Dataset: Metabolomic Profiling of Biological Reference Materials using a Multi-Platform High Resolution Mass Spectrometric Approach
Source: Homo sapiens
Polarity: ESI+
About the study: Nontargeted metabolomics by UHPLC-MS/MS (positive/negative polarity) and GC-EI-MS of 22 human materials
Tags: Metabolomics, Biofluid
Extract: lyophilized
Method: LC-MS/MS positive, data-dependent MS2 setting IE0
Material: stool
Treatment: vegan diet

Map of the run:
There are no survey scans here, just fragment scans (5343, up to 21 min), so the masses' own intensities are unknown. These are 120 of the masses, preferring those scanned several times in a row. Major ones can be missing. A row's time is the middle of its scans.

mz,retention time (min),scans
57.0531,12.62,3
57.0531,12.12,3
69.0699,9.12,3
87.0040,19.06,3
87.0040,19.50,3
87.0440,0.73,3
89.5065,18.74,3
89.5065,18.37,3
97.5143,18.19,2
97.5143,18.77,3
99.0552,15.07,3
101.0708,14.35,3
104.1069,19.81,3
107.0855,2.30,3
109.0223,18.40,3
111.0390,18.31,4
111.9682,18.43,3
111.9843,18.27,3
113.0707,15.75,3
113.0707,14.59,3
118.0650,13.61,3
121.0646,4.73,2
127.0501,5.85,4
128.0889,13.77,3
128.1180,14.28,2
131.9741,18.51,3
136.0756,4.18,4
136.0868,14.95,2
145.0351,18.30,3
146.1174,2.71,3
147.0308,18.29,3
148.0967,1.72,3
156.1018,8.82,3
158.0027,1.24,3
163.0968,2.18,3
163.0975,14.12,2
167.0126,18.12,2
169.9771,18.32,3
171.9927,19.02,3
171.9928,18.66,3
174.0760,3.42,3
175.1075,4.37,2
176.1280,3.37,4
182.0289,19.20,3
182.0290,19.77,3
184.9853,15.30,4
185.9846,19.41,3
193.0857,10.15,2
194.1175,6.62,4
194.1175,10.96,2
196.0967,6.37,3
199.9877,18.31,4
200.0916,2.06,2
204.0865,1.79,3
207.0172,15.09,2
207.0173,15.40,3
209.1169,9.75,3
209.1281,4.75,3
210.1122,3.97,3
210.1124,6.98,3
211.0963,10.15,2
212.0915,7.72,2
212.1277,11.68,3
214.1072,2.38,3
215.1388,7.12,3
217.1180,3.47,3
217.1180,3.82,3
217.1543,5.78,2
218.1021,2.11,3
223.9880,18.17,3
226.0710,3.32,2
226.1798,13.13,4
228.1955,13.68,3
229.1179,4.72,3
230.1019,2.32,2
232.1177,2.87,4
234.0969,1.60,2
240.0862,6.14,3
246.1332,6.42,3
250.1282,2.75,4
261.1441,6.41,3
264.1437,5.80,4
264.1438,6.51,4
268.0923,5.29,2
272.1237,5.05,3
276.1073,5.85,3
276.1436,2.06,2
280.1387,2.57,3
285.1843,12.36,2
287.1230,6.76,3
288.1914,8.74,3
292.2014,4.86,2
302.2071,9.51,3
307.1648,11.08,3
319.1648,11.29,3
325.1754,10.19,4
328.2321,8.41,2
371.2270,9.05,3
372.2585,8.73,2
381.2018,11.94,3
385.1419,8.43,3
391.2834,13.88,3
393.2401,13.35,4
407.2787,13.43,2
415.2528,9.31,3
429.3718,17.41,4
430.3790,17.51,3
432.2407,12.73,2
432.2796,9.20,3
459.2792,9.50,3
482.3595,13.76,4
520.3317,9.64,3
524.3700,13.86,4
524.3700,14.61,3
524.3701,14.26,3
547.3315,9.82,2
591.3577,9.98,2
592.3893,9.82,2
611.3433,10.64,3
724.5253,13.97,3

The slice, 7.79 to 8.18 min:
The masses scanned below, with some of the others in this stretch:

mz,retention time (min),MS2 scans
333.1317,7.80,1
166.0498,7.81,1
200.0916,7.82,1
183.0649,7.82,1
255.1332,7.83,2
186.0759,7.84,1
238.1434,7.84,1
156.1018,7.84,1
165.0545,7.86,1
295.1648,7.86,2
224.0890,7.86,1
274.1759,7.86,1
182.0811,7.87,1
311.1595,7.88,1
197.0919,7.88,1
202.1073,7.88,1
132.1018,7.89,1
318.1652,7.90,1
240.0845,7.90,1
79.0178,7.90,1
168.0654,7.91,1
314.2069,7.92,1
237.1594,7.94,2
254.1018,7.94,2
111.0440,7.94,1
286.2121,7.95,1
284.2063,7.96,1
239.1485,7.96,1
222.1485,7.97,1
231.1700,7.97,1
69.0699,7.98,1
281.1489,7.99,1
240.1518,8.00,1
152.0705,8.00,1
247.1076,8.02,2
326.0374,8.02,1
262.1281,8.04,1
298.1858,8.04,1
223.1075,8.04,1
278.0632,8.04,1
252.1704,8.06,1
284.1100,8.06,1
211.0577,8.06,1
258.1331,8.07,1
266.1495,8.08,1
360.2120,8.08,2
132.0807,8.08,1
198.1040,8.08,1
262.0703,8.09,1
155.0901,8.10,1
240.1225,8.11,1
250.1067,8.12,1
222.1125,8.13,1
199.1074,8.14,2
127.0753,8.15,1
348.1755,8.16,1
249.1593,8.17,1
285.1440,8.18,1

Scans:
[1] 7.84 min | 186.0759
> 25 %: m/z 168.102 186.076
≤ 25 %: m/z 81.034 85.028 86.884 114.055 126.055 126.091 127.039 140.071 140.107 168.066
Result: The ion is C8H12NO4+.
Assigned peaks:
- 81.034 C5H5O+ (loss of C3H7NO3)
- 85.028 C4H5O2+ (loss of C4H7NO2)
- 114.055 C5H8NO2+ (loss of C3H4O2)
- 126.055 C6H8NO2+ (loss of C2H4O2)
- 127.039 C6H7O3+ (loss of C2H5NO)
- 140.071 C7H10NO2+ (loss of CH2O2)
- 168.066 C8H10NO3+ (loss of H2O)
- 186.076 C8H12NO4+ (precursor)

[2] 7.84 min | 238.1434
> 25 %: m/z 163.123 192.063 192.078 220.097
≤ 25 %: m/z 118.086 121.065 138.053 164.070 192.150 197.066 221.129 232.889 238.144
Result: Best ion formula, uncertain: C13H20NO3+. The call may need more than this one scan.

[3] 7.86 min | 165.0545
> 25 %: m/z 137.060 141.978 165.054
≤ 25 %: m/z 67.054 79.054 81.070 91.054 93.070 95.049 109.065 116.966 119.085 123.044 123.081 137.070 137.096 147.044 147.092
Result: The ion is C9H9O3+.
Assigned peaks:
- 67.054 C5H7+ (loss of C4H2O3)
- 79.054 C6H7+ (loss of C3H2O3)
- 81.070 C6H9+ (loss of C3O3)
- 91.054 C7H7+ (loss of C2H2O3)
- 93.070 C7H9+ (loss of C2O3)
- 95.049 C6H7O+ (loss of C3H2O2)
- 109.065 C7H9O+ (loss of C2O2)
- 123.044 C7H7O2+ (loss of C2H2O)
- 137.060 C8H9O2+ (loss of CO)
- 147.044 C9H7O2+ (loss of H2O)
- 165.054 C9H9O3+ (precursor)

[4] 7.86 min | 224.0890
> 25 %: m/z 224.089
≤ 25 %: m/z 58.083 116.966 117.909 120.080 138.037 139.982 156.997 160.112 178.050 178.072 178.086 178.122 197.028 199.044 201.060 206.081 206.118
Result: The ion is C9H15NNaO4+. Another ion of the same compound would help confirm this.

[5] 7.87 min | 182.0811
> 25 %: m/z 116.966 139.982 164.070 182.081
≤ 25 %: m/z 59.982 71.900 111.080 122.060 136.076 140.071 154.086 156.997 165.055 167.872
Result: Best ion formula, uncertain: C9H12NO3+.

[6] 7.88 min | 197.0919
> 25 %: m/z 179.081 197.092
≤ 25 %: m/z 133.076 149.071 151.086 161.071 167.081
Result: The ion is C9H13N2O3+.
Assigned peaks:
- 149.071 C8H9N2O+ (loss of CH4O2)
- 161.071 C9H9N2O+ (loss of 2 H2O)
- 167.081 C8H11N2O2+ (loss of CH2O)
- 179.081 C9H11N2O2+ (loss of H2O)
- 197.092 C9H13N2O3+ (precursor)

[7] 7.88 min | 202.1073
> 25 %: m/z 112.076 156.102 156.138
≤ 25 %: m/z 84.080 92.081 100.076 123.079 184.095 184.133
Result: Mass differences fit CH2O2 to 156.102. By mass alone: 156.102 C8H14NO2+, 112.076 C6H10NO+, 100.076 C5H10NO+. No confident formula. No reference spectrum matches.

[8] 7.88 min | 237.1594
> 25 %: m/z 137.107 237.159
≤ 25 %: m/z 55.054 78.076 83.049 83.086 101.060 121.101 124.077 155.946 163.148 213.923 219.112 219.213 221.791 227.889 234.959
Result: The ion is C13H21N2O2+.
Assigned peaks:
- 55.054 C4H7+ (loss of C9H14N2O2)
- 83.049 C5H7O+ (loss of C8H14N2O)
- 101.060 C5H9O2+ (loss of C8H12N2)
- 137.107 C8H13N2+ (loss of C5H8O2)
- 237.159 C13H21N2O2+ (precursor)

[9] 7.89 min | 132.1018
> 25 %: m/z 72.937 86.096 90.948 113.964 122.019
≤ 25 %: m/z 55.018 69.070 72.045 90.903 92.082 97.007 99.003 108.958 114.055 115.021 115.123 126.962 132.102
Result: The ion is C6H14NO2+. Some main peaks are unassigned, so the spectrum may be mixed.

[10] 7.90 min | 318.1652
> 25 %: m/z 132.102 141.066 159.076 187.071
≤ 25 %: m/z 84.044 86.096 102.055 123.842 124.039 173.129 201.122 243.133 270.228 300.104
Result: [M+H]+ of C13H23N3O6; a weak lead is Gly-Glu-Leu, CC(C)CC(NC(=O)C(CCC(=O)O)NC(=O)CN)C(=O)O or something close to it.
Chance of each structure for C13H23N3O6 [M+H]+:
- Gly-Glu-Leu, CC(C)CC(NC(=O)C(CCC(=O)O)NC(=O)CN)C(=O)O 0.33
- Gly-Glu-Ile, CCC(C)C(NC(=O)C(CCC(=O)O)NC(=O)CN)C(=O)O 0.09
- something else 0.58
Assigned peaks:
- 84.044 C4H6NO+
- 86.096 C5H12N+
- 102.055 C4H8NO2+
- 124.039 C6H6NO2+ (loss of C7H18N2O4)
- 132.102 C6H14NO2+ (loss of C7H10N2O4)
- 141.066 C6H9N2O2+ (loss of C7H15NO4)
- 159.076 C6H11N2O3+ (loss of C7H13NO3)
- 173.129 C8H17N2O2+ (loss of C5H7NO4)
- 187.071 C7H11N2O4+ (loss of C6H13NO2)
- 243.133 C11H19N2O4+ (loss of C2H5NO2)

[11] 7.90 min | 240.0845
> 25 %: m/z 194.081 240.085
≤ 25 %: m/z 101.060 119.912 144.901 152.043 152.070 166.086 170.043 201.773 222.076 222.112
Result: Best ion formula, uncertain: C9H15NNaO5+. Another ion of the same compound would help confirm this.

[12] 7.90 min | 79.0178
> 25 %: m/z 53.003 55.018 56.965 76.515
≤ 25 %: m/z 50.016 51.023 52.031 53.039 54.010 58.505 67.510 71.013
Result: The ion is C5H3O+. Possibly formed in the source.

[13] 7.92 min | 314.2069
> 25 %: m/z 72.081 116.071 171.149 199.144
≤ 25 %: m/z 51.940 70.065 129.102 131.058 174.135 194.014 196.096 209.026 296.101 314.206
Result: [M+H]+ of C15H27N3O4; a weak lead is Val-Val-Pro, CC(C)C(N)C(=O)NC(C(=O)N1CCCC1C(=O)O)C(C)C or something close to it. Likely class: Carboxylic acids and derivatives.
Assigned peaks:
- 70.065 C4H8N+
- 72.081 C4H10N+
- 116.071 C5H10NO2+ (loss of C10H18N2O2)
- 129.102 C6H13N2O+ (loss of C9H15NO3)
- 171.149 C9H19N2O+ (loss of C6H9NO3)
- 199.144 C10H19N2O2+ (loss of C5H9NO2)
- 314.206 C15H28N3O4+ (precursor)

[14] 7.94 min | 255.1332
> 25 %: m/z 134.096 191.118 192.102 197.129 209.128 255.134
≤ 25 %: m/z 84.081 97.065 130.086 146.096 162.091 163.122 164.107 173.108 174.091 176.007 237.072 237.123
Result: C12H19N2O4+; most likely C12H18N2O4 as [M+H]+. No structure assigned.
Chance of each structure for C12H18N2O4 [M+H]+:
- pyrraline, NC(CCCCn1c(C=O)ccc1CO)C(=O)O 0.09
- NC(CCCCn1cccc1C(=O)CO)C(=O)O (in silico) 0.05
- something else 0.86
Assigned peaks:
- 84.081 C5H10N+ (loss of C7H9NO4)
- 97.065 C6H9O+ (loss of C6H10N2O3)
- 130.086 C6H12NO2+ (loss of C6H7NO2)
- 134.096 C9H12N+ (loss of C3H7NO4)
- 146.096 C10H12N+ (loss of C2H7NO4)
- 162.091 C10H12NO+ (loss of C2H7NO3)
- 164.107 C10H14NO+ (loss of C2H5NO3)
- 173.108 C11H13N2+
- 174.091 C11H12NO+
- 191.118 C11H15N2O+ (loss of CH2O2 + H2O)
- 192.102 C11H14NO2+ (loss of CH5NO2)
- 197.129 C10H17N2O2+ (loss of C2H2O2)
- 209.128 C11H17N2O2+ (loss of CH2O2)
- 237.123 C12H17N2O3+ (loss of H2O)
- 255.134 C12H19N2O4+ (precursor)

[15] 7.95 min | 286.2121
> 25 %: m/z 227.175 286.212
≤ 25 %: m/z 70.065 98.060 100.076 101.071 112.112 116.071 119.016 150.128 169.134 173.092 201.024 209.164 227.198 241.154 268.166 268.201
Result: Best ion formula, uncertain: C14H28N3O3+.
Assigned peaks:
- 98.060 C5H8NO+ (loss of C9H20N2O2)
- 112.112 C7H14N+ (loss of C7H14N2O3)
- 116.071 C5H10NO2+ (loss of C9H18N2O)
- 150.128 C10H16N+ (loss of C4H12N2O3)
- 169.134 C9H17N2O+ (loss of C5H11NO2)
- 173.092 C7H13N2O3+ (loss of C7H15N)
- 209.164 C12H21N2O+ (loss of C2H7NO2)
- 227.175 C12H23N2O2+ (loss of C2H5NO)
- 268.201 C14H26N3O2+ (loss of H2O)
- 286.212 C14H28N3O3+ (precursor)

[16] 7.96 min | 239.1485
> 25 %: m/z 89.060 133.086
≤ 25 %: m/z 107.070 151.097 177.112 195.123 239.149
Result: The ion is C10H23O6+. Possibly formed in the source.
Assigned peaks:
- 89.060 C4H9O2+ (loss of C6H14O4)
- 133.086 C6H13O3+ (loss of C4H10O3)
- 177.112 C8H17O4+ (loss of C2H6O2)
- 239.149 C10H23O6+ (precursor)

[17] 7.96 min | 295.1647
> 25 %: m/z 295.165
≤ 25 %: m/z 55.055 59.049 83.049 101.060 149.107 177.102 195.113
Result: The ion is C15H23N2O4+.
Assigned peaks:
- 55.055 C4H7+
- 59.049 C3H7O+
- 83.049 C5H7O+
- 101.060 C5H9O2+ (loss of C10H14N2O2)
- 149.107 C9H13N2+ (loss of C6H10O4)
- 177.102 C10H13N2O+ (loss of C5H10O3)
- 195.113 C10H15N2O2+ (loss of C5H8O2)
- 295.165 C15H23N2O4+ (precursor)

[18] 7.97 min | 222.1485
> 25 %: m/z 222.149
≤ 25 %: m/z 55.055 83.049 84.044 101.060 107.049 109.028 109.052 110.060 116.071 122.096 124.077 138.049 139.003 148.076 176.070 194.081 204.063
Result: The ion is C13H20NO2+.
Assigned peaks:
- 55.055 C4H7+ (loss of C9H13NO2)
- 83.049 C5H7O+ (loss of C8H13NO)
- 84.044 C4H6NO+ (loss of C9H14O)
- 101.060 C5H9O2+ (loss of C8H11N)
- 107.049 C7H7O+ (loss of C6H13NO)
- 109.028 C6H5O2+ (loss of C7H15N)
- 110.060 C6H8NO+ (loss of C7H12O)
- 116.071 C5H10NO2+ (loss of C8H10)
- 122.096 C8H12N+ (loss of C5H8O2)
- 148.076 C9H10NO+ (loss of C4H10O)
- 222.149 C13H20NO2+ (precursor)

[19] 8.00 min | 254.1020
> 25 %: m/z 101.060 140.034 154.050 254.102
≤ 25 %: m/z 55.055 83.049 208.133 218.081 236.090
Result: The ion is C12H16NO5+. Likely class: Pyridines and derivatives.
Assigned peaks:
- 55.055 C4H7+ (loss of C8H9NO5)
- 83.049 C5H7O+ (loss of C7H9NO4)
- 101.060 C5H9O2+ (loss of C7H7NO3)
- 140.034 C6H6NO3+ (loss of C6H10O2)
- 154.050 C7H8NO3+ (loss of C5H8O2)
- 254.102 C12H16NO5+ (precursor)

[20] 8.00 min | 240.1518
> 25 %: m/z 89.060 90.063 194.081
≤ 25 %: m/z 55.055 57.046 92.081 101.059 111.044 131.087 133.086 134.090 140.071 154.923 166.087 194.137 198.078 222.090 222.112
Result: Best ion formula, uncertain: C10H23O6+. What was isolated is the M+1 isotope of that ion.

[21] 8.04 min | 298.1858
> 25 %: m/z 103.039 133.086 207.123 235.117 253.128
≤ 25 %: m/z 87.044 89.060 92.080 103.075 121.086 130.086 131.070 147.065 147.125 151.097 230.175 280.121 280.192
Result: C12H28NO7+; most likely C12H24O7 as [M+NH4]+. No structure assigned. Likely class: Carboxylic acids and derivatives.
Chance of each structure for C12H24O7 [M+NH4]+:
- CCOC(=O)COCCOCCOCCOCCO 0.48
- something else 0.52
Assigned peaks:
- 87.044 C4H7O2+
- 89.060 C4H9O2+
- 103.039 C4H7O3+
- 103.075 C5H11O2+ (loss of C7H17NO5)
- 121.086 C5H13O3+ (loss of C7H15NO4)
- 131.070 C6H11O3+
- 133.086 C6H13O3+ (loss of C6H15NO4)
- 147.065 C6H11O4+
- 151.097 C6H15O4+ (loss of C6H13NO3)
- 207.123 C9H19O5+ (loss of C3H9NO2)
- 235.117 C10H19O6+
- 253.128 C10H21O7+ (loss of C2H7N)

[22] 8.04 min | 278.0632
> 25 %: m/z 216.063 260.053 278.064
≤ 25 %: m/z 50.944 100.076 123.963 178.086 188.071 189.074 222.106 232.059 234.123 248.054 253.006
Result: C11H13NNaO6+; most likely C11H13NO6 as [M+Na]+. No structure assigned.
Chance of each structure for C11H13NO6 [M+Na]+:
- O=C(O)C(CO)N1C(=O)C2C3CCC(O3)C2C1=O 0.36
- something else 0.64
Assigned peaks:
- 100.076 C5H10NO+ (loss of C6H3NaO5)
- 216.063 C10H11NNaO3+ (loss of CH2O3)
- 248.054 C10H11NNaO5+ (loss of CH2O)
- 260.053 C11H11NNaO5+ (loss of H2O)
- 278.064 C11H13NNaO6+ (precursor)

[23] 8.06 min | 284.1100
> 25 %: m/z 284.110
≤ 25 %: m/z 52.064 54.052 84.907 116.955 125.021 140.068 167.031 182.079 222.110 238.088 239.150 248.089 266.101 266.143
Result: C11H19NNaO6+; most likely C11H19NO6 as [M+Na]+. No structure assigned.
Assigned peaks:
- 125.021 C4H6NaO3+ (loss of C7H13NO3)
- 140.068 C5H11NNaO2+ (loss of C6H8O4)
- 167.031 C6H8NaO4+ (loss of C5H11NO2)
- 182.079 C7H13NNaO3+ (loss of C4H6O3)
- 222.110 C10H17NNaO3+ (loss of CH2O3)
- 284.110 C11H19NNaO6+ (precursor)

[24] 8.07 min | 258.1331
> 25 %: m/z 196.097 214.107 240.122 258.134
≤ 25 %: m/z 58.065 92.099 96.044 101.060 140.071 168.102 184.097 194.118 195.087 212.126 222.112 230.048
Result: C12H20NO5+; most likely C12H19NO5 as [M+H]+. No structure assigned.
Assigned peaks:
- 58.065 C3H8N+
- 96.044 C5H6NO+ (loss of C7H14O4)
- 101.060 C5H9O2+ (loss of C7H11NO3)
- 140.071 C7H10NO2+ (loss of C5H10O3)
- 168.102 C9H14NO2+ (loss of C3H6O3)
- 184.097 C9H14NO3+ (loss of C3H6O2)
- 194.118 C11H16NO2+ (loss of CH2O2 + H2O)
- 196.097 C10H14NO3+ (loss of C2H6O2)
- 214.107 C10H16NO4+ (loss of C2H4O)
- 222.112 C12H16NO3+ (loss of 2 H2O)
- 240.122 C12H18NO4+ (loss of H2O)
- 258.134 C12H20NO5+ (precursor)

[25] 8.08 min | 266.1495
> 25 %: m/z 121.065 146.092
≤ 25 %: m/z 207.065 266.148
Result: Best ion formula, uncertain: C13H20N3O3+.
Assigned peaks:
- 121.065 C8H9O+ (loss of C5H11N3O2)
- 146.092 C5H12N3O2+ (loss of C8H8O)
- 266.148 C13H20N3O3+ (precursor)

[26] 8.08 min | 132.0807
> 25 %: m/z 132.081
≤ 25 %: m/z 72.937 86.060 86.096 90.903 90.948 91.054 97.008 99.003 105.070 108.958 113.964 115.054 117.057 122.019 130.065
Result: Best ion formula, uncertain: C9H10N+.

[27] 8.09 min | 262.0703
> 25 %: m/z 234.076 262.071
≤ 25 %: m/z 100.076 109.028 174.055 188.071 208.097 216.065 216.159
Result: Formula C13H11NO5 ([M+H]+), rings plus double bonds: 9. No structure assigned.
Assigned peaks:
- 188.071 C11H10NO2+ (loss of C2H2O3)
- 216.065 C12H10NO3+ (loss of CH2O2)
- 234.076 C12H12NO4+ (loss of CO)
- 262.071 C13H12NO5+ (precursor)

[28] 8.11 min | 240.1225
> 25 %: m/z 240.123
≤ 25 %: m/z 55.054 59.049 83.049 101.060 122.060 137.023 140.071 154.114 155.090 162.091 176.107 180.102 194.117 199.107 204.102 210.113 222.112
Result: Best ion formula, uncertain: C12H18NO4+.
Assigned peaks:
- 55.054 C4H7+ (loss of C8H11NO4)
- 83.049 C5H7O+ (loss of C7H11NO3)
- 101.060 C5H9O2+ (loss of C7H9NO2)
- 140.071 C7H10NO2+ (loss of C5H8O2)
- 162.091 C10H12NO+ (loss of C2H6O3)
- 176.107 C11H14NO+ (loss of CH2O2 + H2O)
- 180.102 C10H14NO2+ (loss of C2H4O2)
- 194.117 C11H16NO2+ (loss of CH2O2)
- 204.102 C12H14NO2+ (loss of 2 H2O)
- 222.112 C12H16NO3+ (loss of H2O)
- 240.123 C12H18NO4+ (precursor)

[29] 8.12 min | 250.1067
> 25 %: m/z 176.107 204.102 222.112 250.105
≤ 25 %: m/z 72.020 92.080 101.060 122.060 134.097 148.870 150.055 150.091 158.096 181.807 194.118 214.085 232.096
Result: The ion is C13H16NO4+.
Assigned peaks:
- 101.060 C5H9O2+ (loss of C8H7NO2)
- 122.060 C7H8NO+ (loss of C6H8O3)
- 134.097 C9H12N+ (loss of C4H4O4)
- 158.096 C11H12N+ (loss of C2H4O4)
- 176.107 C11H14NO+ (loss of C2H2O3)
- 194.118 C11H16NO2+ (loss of C2O2)
- 204.102 C12H14NO2+ (loss of CH2O2)
- 222.112 C12H16NO3+ (loss of CO)
- 232.096 C13H14NO3+ (loss of H2O)
- 250.105 C13H16NO4+ (precursor)

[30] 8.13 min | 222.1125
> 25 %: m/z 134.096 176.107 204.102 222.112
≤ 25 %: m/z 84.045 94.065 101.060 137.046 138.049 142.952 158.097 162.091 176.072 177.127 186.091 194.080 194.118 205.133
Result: The ion is C12H16NO3+.
Assigned peaks:
- 94.065 C6H8N+ (loss of C6H8O3)
- 101.060 C5H9O2+ (loss of C7H7NO)
- 134.096 C9H12N+ (loss of C3H4O3)
- 158.097 C11H12N+ (loss of CH2O2 + H2O)
- 162.091 C10H12NO+ (loss of C2H4O2)
- 176.107 C11H14NO+ (loss of CH2O2)
- 186.091 C12H12NO+ (loss of 2 H2O)
- 194.118 C11H16NO2+ (loss of CO)
- 204.102 C12H14NO2+ (loss of H2O)
- 222.112 C12H16NO3+ (precursor)

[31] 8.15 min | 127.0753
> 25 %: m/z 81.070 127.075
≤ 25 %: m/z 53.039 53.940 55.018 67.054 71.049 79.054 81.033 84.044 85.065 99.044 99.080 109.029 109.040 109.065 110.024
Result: The ion is C7H11O2+.
Assigned peaks:
- 71.049 C4H7O+ (loss of C3H4O)
- 81.033 C5H5O+ (loss of C2H6O)
- 81.070 C6H9+ (loss of CH2O2)
- 109.065 C7H9O+ (loss of H2O)
- 127.075 C7H11O2+ (precursor)

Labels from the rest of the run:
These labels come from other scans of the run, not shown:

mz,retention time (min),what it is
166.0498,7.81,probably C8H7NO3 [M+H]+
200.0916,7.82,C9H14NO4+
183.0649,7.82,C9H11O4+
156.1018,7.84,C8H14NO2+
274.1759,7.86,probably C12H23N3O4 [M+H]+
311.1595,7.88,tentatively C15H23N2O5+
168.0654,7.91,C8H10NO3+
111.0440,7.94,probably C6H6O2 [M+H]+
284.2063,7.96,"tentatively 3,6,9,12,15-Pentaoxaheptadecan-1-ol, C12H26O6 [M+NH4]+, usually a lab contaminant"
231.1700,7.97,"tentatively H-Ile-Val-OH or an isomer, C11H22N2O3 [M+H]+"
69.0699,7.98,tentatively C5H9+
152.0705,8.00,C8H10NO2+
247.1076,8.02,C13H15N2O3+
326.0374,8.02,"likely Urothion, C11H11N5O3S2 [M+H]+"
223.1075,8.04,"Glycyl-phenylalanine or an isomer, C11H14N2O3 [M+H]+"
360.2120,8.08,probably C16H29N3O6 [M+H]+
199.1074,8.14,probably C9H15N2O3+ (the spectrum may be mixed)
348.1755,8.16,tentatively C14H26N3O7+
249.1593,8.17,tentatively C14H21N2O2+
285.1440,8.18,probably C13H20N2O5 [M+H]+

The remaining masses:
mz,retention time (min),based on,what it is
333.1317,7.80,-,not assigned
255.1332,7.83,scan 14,probably C12H18N2O4 [M+H]+
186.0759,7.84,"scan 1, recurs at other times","C8H12NO4+ (perhaps background, or a peak's tail)"
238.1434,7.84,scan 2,tentatively C13H20NO3+
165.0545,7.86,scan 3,C9H9O3+
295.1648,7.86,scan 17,C15H23N2O4+
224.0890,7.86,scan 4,probably C9H15NNaO4+
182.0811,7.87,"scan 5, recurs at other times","tentatively C9H12NO3+ (perhaps background, or a peak's tail)"
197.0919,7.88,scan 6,C9H13N2O3+
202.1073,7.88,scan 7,not assigned
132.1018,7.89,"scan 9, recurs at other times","probably C6H14NO2+ (the spectrum may be mixed) (perhaps background, or a peak's tail)"
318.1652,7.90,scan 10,"tentatively Gly-Glu-Leu or an isomer, C13H23N3O6 [M+H]+"
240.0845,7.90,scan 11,tentatively C9H15NNaO5+
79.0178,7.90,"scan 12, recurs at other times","probably C5H3O+ (perhaps background, or a peak's tail)"
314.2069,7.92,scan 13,"tentatively Val-Val-Pro or an isomer, C15H27N3O4 [M+H]+"
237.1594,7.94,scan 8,C13H21N2O2+
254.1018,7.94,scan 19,C12H16NO5+
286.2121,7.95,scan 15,tentatively C14H28N3O3+
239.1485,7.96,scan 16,C10H23O6+
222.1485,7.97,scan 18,C13H20NO2+
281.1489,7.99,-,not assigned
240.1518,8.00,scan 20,perhaps an isotope peak of C10H23O6+
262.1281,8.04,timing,probably [M+H]+ of the molecule that gives 284.1100 (C11H19NO6)
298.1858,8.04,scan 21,"probably C12H24O7 [M+NH4]+, in a PEG-type series, so probably a contaminant"
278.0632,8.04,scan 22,probably C11H13NO6 [M+Na]+
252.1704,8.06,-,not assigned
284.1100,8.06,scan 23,probably C11H19NO6 [M+Na]+
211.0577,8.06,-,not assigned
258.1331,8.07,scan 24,probably C12H19NO5 [M+H]+
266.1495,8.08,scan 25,tentatively C13H20N3O3+
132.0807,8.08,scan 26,tentatively C9H10N+
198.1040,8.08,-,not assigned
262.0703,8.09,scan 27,probably C13H11NO5 [M+H]+
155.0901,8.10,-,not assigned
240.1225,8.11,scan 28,tentatively C12H18NO4+
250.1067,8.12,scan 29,C13H16NO4+
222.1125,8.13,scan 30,C12H16NO3+
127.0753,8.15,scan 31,C7H11O2+

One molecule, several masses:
- At 8.06 min, 2 masses probably come from one molecule, C11H19NO6: 284.1100 [M+Na]+ and 262.1281 [M+H]+.